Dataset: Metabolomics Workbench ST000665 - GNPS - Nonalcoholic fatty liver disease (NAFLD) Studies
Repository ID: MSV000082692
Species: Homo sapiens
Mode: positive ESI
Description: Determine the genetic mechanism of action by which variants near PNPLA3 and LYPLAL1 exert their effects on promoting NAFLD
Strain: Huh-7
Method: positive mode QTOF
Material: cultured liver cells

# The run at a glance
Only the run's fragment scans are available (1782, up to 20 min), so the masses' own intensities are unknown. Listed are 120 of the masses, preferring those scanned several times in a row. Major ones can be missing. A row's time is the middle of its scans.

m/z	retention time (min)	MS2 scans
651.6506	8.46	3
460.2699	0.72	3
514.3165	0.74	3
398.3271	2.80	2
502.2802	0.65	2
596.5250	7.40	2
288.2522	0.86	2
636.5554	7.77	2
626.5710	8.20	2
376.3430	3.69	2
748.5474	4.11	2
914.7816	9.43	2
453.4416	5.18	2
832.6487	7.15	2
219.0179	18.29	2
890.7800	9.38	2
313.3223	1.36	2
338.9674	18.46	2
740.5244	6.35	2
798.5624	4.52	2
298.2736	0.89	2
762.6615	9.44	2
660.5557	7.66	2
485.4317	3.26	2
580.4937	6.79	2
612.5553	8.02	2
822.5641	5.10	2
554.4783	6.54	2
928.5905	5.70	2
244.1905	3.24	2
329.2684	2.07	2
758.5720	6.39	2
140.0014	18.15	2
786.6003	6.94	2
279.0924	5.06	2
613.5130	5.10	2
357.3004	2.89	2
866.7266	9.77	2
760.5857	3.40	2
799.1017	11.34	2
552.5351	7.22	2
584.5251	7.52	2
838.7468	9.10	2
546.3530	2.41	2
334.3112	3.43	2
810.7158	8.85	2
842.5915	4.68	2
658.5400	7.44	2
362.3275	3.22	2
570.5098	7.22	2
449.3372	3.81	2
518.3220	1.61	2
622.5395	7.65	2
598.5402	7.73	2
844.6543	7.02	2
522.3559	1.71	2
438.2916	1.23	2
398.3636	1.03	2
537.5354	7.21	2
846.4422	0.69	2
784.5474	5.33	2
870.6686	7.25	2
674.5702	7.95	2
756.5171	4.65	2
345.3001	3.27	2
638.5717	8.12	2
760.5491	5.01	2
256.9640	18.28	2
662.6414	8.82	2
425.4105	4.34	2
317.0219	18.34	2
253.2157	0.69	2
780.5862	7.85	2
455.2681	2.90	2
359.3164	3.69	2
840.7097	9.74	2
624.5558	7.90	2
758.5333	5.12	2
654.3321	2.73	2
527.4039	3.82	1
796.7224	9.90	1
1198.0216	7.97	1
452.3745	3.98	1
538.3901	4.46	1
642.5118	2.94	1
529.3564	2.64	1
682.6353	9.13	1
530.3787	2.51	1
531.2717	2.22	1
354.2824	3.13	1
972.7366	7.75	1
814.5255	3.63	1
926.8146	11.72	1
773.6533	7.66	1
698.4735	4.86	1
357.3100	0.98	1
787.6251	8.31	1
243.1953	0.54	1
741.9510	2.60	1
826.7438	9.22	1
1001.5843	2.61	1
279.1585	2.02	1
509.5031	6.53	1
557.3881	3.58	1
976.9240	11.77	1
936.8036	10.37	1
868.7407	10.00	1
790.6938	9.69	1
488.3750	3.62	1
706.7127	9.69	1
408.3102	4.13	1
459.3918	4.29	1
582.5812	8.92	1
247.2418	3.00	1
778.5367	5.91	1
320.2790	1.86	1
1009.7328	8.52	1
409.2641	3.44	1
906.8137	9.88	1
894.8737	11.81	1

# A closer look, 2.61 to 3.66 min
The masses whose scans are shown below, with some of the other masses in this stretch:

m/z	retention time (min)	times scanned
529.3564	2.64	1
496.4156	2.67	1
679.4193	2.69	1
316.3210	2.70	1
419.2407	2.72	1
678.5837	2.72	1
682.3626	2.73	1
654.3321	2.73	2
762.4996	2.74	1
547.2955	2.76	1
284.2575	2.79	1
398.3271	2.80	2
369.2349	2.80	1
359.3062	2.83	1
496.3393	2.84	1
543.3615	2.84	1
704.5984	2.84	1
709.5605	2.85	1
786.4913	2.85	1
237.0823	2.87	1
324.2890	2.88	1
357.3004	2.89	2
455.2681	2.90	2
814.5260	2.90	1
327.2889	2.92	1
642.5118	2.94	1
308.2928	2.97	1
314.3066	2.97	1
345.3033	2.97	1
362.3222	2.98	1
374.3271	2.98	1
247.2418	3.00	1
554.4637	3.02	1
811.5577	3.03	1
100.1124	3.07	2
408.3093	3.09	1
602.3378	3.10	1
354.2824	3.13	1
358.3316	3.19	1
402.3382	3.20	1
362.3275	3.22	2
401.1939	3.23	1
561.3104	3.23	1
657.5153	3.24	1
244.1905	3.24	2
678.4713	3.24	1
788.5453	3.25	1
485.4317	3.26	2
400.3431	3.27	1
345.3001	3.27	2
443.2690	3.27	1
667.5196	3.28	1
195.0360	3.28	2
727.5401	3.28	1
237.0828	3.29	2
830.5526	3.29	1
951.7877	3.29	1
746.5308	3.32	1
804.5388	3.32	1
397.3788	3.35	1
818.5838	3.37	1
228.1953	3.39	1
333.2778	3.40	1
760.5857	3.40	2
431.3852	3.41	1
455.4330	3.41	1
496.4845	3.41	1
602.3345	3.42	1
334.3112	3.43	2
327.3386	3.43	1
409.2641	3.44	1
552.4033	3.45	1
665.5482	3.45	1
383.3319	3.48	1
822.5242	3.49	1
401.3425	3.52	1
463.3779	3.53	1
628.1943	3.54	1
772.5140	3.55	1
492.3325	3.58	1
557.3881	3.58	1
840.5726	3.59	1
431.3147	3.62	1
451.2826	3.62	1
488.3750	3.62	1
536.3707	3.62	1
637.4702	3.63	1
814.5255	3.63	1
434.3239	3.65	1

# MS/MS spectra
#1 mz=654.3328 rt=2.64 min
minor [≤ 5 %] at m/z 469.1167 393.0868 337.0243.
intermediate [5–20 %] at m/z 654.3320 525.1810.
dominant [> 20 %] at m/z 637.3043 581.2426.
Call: Tentatively CC(C)(C)c1ccc(OP2(=O)OCC3(CO2)COP(=O)(Oc2ccc(C(C)(C)C)cc2C(C)(C)C)OC3)c(C(C)(C)C)c1 (C33H50O8P2, [M+NH4]+). Estimated probability 0.63.
Peak formulas, by exact mass: 654.3320 = precursor | 637.3043 = C33H51O8P2+ (loss of NH3) | 581.2426 = C29H43O8P2+ (loss of C4H11N) | 525.1810 = C25H35O8P2+ | 393.0868 = C15H23O8P2+
Possible structures for C33H50O8P2 [M+NH4]+ (probability): CC(C)(C)c1ccc(OP2(=O)OCC3(CO2)COP(=O)(Oc2ccc(C(C)(C)C)cc2C(C)(C)C)OC3)c(C(C)(C)C)c1 (0.63) | not listed (0.37)

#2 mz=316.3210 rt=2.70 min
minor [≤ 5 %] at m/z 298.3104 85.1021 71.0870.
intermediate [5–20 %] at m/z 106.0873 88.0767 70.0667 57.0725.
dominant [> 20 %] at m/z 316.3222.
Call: The ion is C19H42NO2+. Estimated probability 1.00.
Peak formulas, by exact mass: 316.3222 = precursor | 298.3104 = C19H40NO+ (loss of H2O) | 85.1021 = C6H13+

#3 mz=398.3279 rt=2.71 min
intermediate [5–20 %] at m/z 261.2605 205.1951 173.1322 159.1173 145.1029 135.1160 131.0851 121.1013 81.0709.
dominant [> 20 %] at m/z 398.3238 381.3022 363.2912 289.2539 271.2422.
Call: Ion C23H44NO4+, likely [M+NH4]+ of C23H40O4; structure open. Estimated probability 0.99. Class: Glycerolipids.
Peak formulas, by exact mass: 398.3238 = precursor | 381.3022 = C23H41O4+ (loss of NH3) | 363.2912 = C23H39O3+ (loss of H2O + NH3) | 289.2539 = C20H33O+ | 271.2422 = C20H31+ | 205.1951 = C15H25+ | 173.1322 = C13H17+ | 159.1173 = C12H15+ | 131.0851 = C10H11+ | 121.1013 = C9H13+ | 81.0709 = C6H9+

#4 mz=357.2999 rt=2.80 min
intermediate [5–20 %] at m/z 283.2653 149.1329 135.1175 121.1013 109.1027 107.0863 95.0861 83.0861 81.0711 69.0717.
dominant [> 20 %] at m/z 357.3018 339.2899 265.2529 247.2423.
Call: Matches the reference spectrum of MG 18:1: C21H40O4, ion [M+H]+. Compound class: monoacylglycerol.
Peak formulas, by exact mass: 357.3018 = precursor | 339.2899 = C21H39O3+ (loss of H2O) | 283.2653 = C18H35O2+ (loss of C3H6O2) | 265.2529 = C18H33O+ (loss of C3H8O3) | 247.2423 = C18H31+ | 149.1329 = C11H17+ | 135.1175 = C10H15+ | 121.1013 = C9H13+ | 107.0863 = C8H11+ | 95.0861 = C7H11+ | 83.0861 = C6H11+ | 81.0711 = C6H9+

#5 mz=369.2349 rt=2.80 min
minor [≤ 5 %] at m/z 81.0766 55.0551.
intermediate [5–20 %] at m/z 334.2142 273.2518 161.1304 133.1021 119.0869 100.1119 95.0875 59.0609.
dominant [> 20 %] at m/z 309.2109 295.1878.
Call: By mass alone: 133.1021 C10H13+, 119.0869 C9H11+, 100.1119 C6H14N+, 59.0609 C2H7N2+. No confident formula. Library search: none.

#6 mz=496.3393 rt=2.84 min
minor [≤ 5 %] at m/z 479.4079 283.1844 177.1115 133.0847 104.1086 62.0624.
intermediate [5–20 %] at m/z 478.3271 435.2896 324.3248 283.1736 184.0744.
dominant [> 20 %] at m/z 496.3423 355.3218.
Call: Precursor ion composition C24H51NO7P+; no structure assigned.
Peak formulas, by exact mass: 496.3423 = precursor | 435.2896 = C22H44O6P+ (loss of C2H7NO) | 355.3218 = C22H43O3+ | 324.3248 = C21H42NO+ | 184.0744 = C5H15NO4P+

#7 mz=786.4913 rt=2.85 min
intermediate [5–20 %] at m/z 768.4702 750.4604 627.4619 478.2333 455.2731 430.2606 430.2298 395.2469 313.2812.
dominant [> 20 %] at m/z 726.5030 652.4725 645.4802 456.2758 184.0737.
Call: Best ion formula, uncertain: C41H73NO11P+.

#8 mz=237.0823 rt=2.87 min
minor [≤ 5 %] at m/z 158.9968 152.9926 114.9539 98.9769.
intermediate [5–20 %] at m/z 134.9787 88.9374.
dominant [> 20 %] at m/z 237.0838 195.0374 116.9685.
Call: Likely inorganic or metal-containing ion. Estimated probability 0.93.

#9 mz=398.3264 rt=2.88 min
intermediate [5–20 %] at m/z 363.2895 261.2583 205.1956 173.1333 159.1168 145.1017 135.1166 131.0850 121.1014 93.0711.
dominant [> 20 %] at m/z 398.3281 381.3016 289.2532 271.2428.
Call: The ion is C23H44NO4+. Estimated probability 1.00. Class: Glycerolipids.
Peak formulas, by exact mass: 398.3281 = precursor | 381.3016 = C23H41O4+ (loss of NH3) | 363.2895 = C23H39O3+ (loss of H2O + NH3) | 289.2532 = C20H33O+ | 271.2428 = C20H31+ | 261.2583 = C19H33+ | 205.1956 = C15H25+ | 173.1333 = C13H17+ | 159.1168 = C12H15+ | 145.1017 = C11H13+ | 135.1166 = C10H15+ | 131.0850 = C10H11+ | 121.1014 = C9H13+ | 93.0711 = C7H9+

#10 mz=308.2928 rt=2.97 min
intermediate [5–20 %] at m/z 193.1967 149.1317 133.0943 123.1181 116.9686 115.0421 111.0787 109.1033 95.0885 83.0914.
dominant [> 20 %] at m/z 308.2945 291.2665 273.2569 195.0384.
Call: Losses from the precursor: NH3 to 291.2665, H2O + NH3 to 273.2569. No confident formula. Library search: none.

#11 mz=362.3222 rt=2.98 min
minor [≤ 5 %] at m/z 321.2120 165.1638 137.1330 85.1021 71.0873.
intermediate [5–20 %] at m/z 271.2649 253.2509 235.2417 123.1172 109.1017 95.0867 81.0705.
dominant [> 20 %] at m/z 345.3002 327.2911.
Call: By mass alone: 123.1172 C9H15+, 109.1017 C8H13+, 95.0867 C7H11+, 81.0705 C6H9+. No confident formula. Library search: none.

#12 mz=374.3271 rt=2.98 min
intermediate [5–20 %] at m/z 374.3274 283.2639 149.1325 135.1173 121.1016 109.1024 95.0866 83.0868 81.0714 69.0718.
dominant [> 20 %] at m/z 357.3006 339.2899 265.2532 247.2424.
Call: Lipid MG 18:1 (C21H40O4, [M+NH4]+); chains and positions are not fixed. Estimated probability 0.91.
Peak formulas, by exact mass: 374.3274 = precursor | 357.3006 = C21H41O4+ (loss of NH3) | 339.2899 = C21H39O3+ (loss of H2O + NH3) | 283.2639 = C18H35O2+ (loss of C3H9NO2) | 265.2532 = C18H33O+ | 247.2424 = C18H31+ | 149.1325 = C11H17+ | 135.1173 = C10H15+ | 121.1016 = C9H13+ | 109.1024 = C8H13+ | 95.0866 = C7H11+ | 83.0868 = C6H11+

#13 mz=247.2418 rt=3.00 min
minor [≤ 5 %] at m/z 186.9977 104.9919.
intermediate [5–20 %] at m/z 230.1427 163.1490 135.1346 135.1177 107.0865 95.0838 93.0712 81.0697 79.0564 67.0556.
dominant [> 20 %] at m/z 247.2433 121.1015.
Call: The ion is C18H31+. May be an in-source fragment. Estimated probability 1.00.
Peak formulas, by exact mass: 247.2433 = precursor | 163.1490 = C12H19+ (loss of C6H12) | 135.1177 = C10H15+ | 121.1015 = C9H13+ | 107.0865 = C8H11+ | 93.0712 = C7H9+ | 81.0697 = C6H9+

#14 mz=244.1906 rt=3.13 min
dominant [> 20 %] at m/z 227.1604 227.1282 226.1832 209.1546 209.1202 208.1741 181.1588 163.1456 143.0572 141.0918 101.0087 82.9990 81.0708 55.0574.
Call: Losses from the precursor: H2O + NH3 to 209.1546. By mass alone: 81.0708 C6H9+. No confident formula. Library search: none.

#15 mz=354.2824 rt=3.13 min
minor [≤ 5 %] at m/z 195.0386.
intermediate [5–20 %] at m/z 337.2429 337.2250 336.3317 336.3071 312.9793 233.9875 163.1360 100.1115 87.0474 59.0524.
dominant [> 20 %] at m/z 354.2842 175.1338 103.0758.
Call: By mass alone: 100.1115 C6H14N+. No confident formula. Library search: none.

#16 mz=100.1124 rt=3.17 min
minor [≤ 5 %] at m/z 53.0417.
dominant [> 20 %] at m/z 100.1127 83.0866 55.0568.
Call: The ion is C6H14N+.

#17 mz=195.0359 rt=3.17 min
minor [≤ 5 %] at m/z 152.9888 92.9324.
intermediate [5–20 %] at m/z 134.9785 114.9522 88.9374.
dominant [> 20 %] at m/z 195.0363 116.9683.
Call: Likely inorganic or metal-containing ion. Estimated probability 0.80.

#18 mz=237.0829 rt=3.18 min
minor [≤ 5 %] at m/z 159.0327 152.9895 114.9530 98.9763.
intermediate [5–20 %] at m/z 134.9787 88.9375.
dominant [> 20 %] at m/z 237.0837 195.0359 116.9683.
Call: Likely inorganic or metal-containing ion. Estimated probability 0.93.

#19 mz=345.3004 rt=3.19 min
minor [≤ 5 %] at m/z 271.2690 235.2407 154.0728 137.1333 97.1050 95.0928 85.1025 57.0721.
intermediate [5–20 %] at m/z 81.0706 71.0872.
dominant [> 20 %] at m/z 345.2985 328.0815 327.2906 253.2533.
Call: Tentatively the lipid MG 17:0 (C20H40O4, [M+H]+). A better scan would help confirm this. Estimated probability 0.68.
Peak formulas, by exact mass: 345.2985 = precursor | 327.2906 = C20H39O3+ (loss of H2O) | 253.2533 = C17H33O+ (loss of C3H8O3) | 137.1333 = C10H17+ | 81.0706 = C6H9+

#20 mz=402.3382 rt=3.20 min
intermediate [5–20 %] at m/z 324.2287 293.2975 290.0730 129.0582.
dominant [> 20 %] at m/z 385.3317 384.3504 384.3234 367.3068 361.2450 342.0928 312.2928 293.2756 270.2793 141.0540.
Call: No confident formula. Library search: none.

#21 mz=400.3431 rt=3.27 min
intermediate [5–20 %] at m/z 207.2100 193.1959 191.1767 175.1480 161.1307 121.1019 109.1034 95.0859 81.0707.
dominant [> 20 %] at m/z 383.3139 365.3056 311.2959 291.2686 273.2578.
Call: The ion is C23H46NO4+. Estimated probability 1.00.
Peak formulas, by exact mass: 365.3056 = C23H41O3+ (loss of H2O + NH3) | 311.2959 = C20H39O2+ (loss of C3H7NO2) | 291.2686 = C20H35O+ | 273.2578 = C20H33+ | 207.2100 = C15H27+ | 193.1959 = C14H25+ | 175.1480 = C13H19+ | 121.1019 = C9H13+ | 95.0859 = C7H11+ | 81.0707 = C6H9+

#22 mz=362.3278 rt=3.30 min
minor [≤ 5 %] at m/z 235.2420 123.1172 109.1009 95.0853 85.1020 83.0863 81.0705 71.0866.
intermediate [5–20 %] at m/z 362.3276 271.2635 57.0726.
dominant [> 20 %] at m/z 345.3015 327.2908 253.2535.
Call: Comes out with scan 19, and together they fit one molecule, C20H40O4, as [M+H]+ there and [M+NH4]+ here. Probably MG 17:0, C20H40O4, as [M+NH4]+. Estimated probability 0.83.
Peak formulas, by exact mass: 362.3276 = precursor | 345.3015 = C20H41O4+ (loss of NH3) | 327.2908 = C20H39O3+ (loss of H2O + NH3) | 271.2635 = C17H35O2+ (loss of C3H9NO2) | 253.2535 = C17H33O+ | 95.0853 = C7H11+ | 71.0866 = C5H11+

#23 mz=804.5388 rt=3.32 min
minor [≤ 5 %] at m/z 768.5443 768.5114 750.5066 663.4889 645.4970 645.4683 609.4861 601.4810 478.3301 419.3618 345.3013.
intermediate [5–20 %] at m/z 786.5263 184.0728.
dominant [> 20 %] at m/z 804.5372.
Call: Ion C42H79NO11P+, likely [M+H]+ of C42H78NO11P; structure open. Estimated probability 0.82.
Peak formulas, by exact mass: 804.5372 = precursor | 786.5263 = C42H77NO10P+ (loss of H2O) | 750.5066 = C42H73NO8P+ (loss of 3 H2O) | 663.4889 = C39H67O8+ | 601.4810 = C38H65O5+ | 478.3301 = C24H49NO6P+ | 345.3013 = C20H41O4+ | 184.0728 = C5H15NO4P+
Possible structures for C42H78NO11P [M+H]+ (probability): CCCCCCCCCCCCCCCC(=O)OC(COC(=O)CC=CCC1C(O)CC(O)C1C=CC(O)CCCCC)COP(=O)([O-])OCC[N+](C)(C)C (0.07) | CCCCCCCCCCCCCCCC(=O)OCC(COP(=O)([O-])OCC[N+](C)(C)C)OC(=O)CC=CCC1C(O)CC(O)C1C=CC(O)CCCCC (0.04) | not listed (0.89)

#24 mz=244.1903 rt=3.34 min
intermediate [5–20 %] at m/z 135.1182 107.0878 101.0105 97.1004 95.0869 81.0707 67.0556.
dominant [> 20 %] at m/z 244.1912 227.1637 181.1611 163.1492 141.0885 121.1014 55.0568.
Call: The ion is C13H26NO3+. Estimated probability 1.00.
Peak formulas, by exact mass: 244.1912 = precursor | 227.1637 = C13H23O3+ (loss of NH3) | 163.1492 = C12H19+ | 135.1182 = C10H15+ | 121.1014 = C9H13+ | 97.1004 = C7H13+ | 95.0869 = C7H11+ | 81.0707 = C6H9+

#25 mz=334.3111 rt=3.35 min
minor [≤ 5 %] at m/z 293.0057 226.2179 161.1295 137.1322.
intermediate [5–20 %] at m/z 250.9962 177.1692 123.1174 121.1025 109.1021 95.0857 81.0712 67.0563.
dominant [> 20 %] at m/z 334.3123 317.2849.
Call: The ion is C22H40NO+. Estimated probability 0.92.
Peak formulas, by exact mass: 334.3123 = precursor | 317.2849 = C22H37O+ (loss of NH3) | 226.2179 = C14H28NO+ | 137.1322 = C10H17+ | 123.1174 = C9H15+ | 121.1025 = C9H13+ | 109.1021 = C8H13+ | 95.0857 = C7H11+ | 81.0712 = C6H9+

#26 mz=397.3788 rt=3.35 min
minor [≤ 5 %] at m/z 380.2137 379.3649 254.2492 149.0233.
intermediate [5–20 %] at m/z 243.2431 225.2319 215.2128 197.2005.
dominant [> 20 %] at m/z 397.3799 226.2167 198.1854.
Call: Ion C24H49N2O2+, likely [M+H]+ of C24H48N2O2; structure open. Estimated probability 0.99. Class: Fatty Acyls.
Peak formulas, by exact mass: 397.3799 = precursor | 243.2431 = C14H31N2O+ | 226.2167 = C14H28NO+ | 225.2319 = C14H29N2+ | 215.2128 = C12H27N2O+ | 198.1854 = C12H24NO+ | 197.2005 = C12H25N2+
Possible structures for C24H48N2O2 [M+H]+ (probability): CCCCCCCCCCCC(=O)NCCNC(=O)CCCCCCCCC (in silico) (0.21) | not listed (0.79)

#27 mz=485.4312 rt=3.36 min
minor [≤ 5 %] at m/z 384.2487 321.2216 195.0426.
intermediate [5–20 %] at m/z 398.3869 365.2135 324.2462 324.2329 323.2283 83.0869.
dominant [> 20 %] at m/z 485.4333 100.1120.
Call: By mass alone: 100.1120 C6H14N+. Candidate ion formulas, none certain: C28H57N2O4+, score 0.23. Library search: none.

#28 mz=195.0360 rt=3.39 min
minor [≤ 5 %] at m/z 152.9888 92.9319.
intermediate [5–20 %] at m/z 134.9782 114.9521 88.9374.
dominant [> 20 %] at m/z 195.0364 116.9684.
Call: Likely inorganic or metal-containing ion. Estimated probability 0.80.

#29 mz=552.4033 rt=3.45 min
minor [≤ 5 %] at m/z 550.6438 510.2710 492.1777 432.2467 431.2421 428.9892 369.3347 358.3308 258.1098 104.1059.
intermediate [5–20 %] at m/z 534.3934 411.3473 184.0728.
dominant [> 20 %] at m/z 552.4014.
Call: LPC 20:0, C28H58NO7P, [M+H]+; lysophosphatidylcholine by its class-specific fragments.
Peak formulas, by exact mass: 552.4014 = precursor | 534.3934 = C28H57NO6P+ (loss of H2O) | 411.3473 = C25H47O4+ | 358.3308 = C21H44NO3+ | 258.1098 = C8H21NO6P+ | 184.0728 = C5H15NO4P+

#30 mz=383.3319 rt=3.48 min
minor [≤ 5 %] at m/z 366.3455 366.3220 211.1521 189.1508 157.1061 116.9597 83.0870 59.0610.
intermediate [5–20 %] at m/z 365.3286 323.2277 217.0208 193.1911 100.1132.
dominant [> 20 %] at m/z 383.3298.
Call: Best ion formula, uncertain: C27H43O+. This spectrum alone may not be enough to confirm it.

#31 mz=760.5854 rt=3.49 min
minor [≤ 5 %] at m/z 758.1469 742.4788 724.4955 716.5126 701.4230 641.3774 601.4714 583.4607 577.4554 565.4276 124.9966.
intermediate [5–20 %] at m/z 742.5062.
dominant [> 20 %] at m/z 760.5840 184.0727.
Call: phosphatidylcholine; PC 34:1; C42H82NO8P; [M+H]+.
Peak formulas, by exact mass: 760.5840 = precursor | 184.0727 = C5H15NO4P+

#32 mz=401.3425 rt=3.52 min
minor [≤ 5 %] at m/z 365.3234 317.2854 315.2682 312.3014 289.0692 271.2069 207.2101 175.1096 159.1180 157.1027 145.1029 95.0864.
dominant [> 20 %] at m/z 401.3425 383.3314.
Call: The ion is C27H45O2+. Estimated probability 1.00. Class: Steroids and steroid derivatives.
Peak formulas, by exact mass: 401.3425 = precursor | 383.3314 = C27H43O+ (loss of H2O) | 365.3234 = C27H41+ (loss of 2 H2O) | 157.1027 = C12H13+ | 95.0864 = C7H11+

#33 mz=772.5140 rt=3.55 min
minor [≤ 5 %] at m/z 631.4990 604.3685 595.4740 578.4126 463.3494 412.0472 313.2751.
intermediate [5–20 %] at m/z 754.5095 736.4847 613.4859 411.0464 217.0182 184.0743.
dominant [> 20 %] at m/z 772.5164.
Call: Losses from the precursor: H2O to 754.5095, C2H8NO4P to 631.4990. No confident formula. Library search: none.

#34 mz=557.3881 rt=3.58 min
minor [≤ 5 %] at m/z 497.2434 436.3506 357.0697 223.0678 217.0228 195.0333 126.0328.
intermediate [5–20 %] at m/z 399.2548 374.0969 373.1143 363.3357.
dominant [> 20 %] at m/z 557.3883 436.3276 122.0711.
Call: Ion C32H53N4O2S+, likely [M]+ of C32H53N4O2S; structure open. Estimated probability 0.87. Class: Diazines. A better scan would help confirm this.
Peak formulas, by exact mass: 557.3883 = precursor | 436.3276 = C26H46NO2S+ | 363.3357 = C23H43N2O+ | 223.0678 = C11H13NO2S+• | 195.0333 = C7H7N4OS+ | 122.0711 = C6H8N3+
Possible structures for C32H53N4O2S [M]+ (probability): CCCCCCCCC=CCCCCCCCCCC(=O)OCCc1sc[n+](Cc2cnc(C)nc2N)c1C (in silico) (0.09) | CCCCCCCCC=CCCCCCCCCCC(=O)Nc1nc(C)ncc1C[n+]1csc(CCO)c1C (in silico) (0.06) | not listed (0.85)

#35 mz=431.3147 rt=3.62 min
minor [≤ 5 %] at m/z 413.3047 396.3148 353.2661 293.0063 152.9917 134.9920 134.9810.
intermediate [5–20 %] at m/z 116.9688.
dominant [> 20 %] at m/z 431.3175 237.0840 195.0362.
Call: Best ion formula, uncertain: C25H44NaO4+. Another ion of the same compound would help confirm this. Much of the strong signal is not assigned to this ion.

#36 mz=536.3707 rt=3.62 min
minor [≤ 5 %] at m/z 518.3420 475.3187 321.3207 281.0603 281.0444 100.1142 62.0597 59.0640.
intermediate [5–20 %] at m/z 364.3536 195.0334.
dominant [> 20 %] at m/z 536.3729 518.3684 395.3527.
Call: Lipid: LPE 22:1 (C27H54NO7P, [M+H]+). The chain is known only by its carbons and double bonds.
Peak formulas, by exact mass: 536.3729 = precursor | 475.3187 = C25H48O6P+ (loss of C2H7NO) | 395.3527 = C25H47O3+

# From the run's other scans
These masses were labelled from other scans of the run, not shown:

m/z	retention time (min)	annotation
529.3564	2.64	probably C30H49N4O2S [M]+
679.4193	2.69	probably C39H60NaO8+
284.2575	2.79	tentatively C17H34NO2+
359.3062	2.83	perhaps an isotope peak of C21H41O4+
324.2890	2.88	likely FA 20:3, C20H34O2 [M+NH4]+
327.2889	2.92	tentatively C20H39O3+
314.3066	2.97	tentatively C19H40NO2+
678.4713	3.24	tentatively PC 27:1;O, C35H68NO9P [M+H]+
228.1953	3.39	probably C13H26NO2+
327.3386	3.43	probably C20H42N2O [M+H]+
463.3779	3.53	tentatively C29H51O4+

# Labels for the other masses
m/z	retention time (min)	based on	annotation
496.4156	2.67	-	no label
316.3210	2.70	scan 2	C19H42NO2+
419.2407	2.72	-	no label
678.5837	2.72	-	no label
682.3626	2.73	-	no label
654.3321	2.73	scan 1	tentatively CC(C)(C)c1ccc(OP2(=O)OCC3(CO2)COP(=O)(Oc2ccc(C(C)(C)C)cc2C(C)(C)C)OC3)c(C(C)(C)C)c1, C33H50O8P2 [M+NH4]+, usually a lab contaminant
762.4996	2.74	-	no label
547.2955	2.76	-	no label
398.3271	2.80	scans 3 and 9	probably C23H40O4 [M+NH4]+
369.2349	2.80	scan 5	no label
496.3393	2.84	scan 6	C24H51NO7P+
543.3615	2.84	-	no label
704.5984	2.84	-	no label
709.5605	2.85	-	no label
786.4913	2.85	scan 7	tentatively C41H73NO11P+
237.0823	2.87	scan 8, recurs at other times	probably an inorganic or metal-containing ion (perhaps background, or a peak's tail)
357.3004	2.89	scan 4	putatively MG 18:1, C21H40O4 [M+H]+
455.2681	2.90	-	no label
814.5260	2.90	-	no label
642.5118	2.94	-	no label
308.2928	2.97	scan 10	no label
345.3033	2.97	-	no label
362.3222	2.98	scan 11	no label
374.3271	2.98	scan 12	MG 18:1, C21H40O4 [M+NH4]+
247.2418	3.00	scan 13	C18H31+
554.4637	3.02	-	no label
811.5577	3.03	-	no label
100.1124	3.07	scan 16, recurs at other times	probably C6H14N+ (perhaps background, or a peak's tail)
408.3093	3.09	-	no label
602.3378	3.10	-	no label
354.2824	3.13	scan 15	no label
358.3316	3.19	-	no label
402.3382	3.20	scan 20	no label
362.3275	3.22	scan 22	likely MG 17:0, C20H40O4 [M+NH4]+
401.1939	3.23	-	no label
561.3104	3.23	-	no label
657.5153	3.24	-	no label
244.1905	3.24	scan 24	C13H26NO3+
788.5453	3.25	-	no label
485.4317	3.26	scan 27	no label
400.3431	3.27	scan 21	C23H46NO4+
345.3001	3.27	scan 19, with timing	probably [M+H]+ of the molecule that gives 362.3275 (likely MG 17:0)
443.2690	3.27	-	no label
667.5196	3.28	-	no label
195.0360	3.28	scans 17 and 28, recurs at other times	probably an inorganic or metal-containing ion (perhaps background, or a peak's tail)
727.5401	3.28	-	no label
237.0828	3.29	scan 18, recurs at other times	probably an inorganic or metal-containing ion (perhaps background, or a peak's tail)
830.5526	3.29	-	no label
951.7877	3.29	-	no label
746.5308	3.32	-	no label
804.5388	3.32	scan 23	probably C42H78NO11P [M+H]+
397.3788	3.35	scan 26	probably C24H48N2O2 [M+H]+
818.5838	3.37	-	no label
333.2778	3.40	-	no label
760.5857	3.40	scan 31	PC 34:1, C42H82NO8P [M+H]+
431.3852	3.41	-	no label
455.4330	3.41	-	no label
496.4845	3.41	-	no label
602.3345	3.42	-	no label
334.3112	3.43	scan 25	C22H40NO+
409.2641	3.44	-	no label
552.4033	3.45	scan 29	LPC 20:0, C28H58NO7P [M+H]+
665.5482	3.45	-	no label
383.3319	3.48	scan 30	tentatively C27H43O+
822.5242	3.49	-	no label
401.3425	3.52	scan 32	C27H45O2+
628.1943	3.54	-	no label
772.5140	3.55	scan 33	no label
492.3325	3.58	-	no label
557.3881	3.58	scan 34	probably C32H53N4O2S [M]+
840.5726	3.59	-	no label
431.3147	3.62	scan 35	tentatively C25H44NaO4+ (the spectrum may be mixed)
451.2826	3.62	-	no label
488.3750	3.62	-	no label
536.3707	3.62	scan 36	LPE 22:1, C27H54NO7P [M+H]+
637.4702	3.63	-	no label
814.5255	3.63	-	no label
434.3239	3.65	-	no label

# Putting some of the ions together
- At 3.22 min, 2 masses probably come from one molecule, likely MG 17:0 (C20H40O4): 362.3275 [M+NH4]+ and 345.3001 [M+H]+.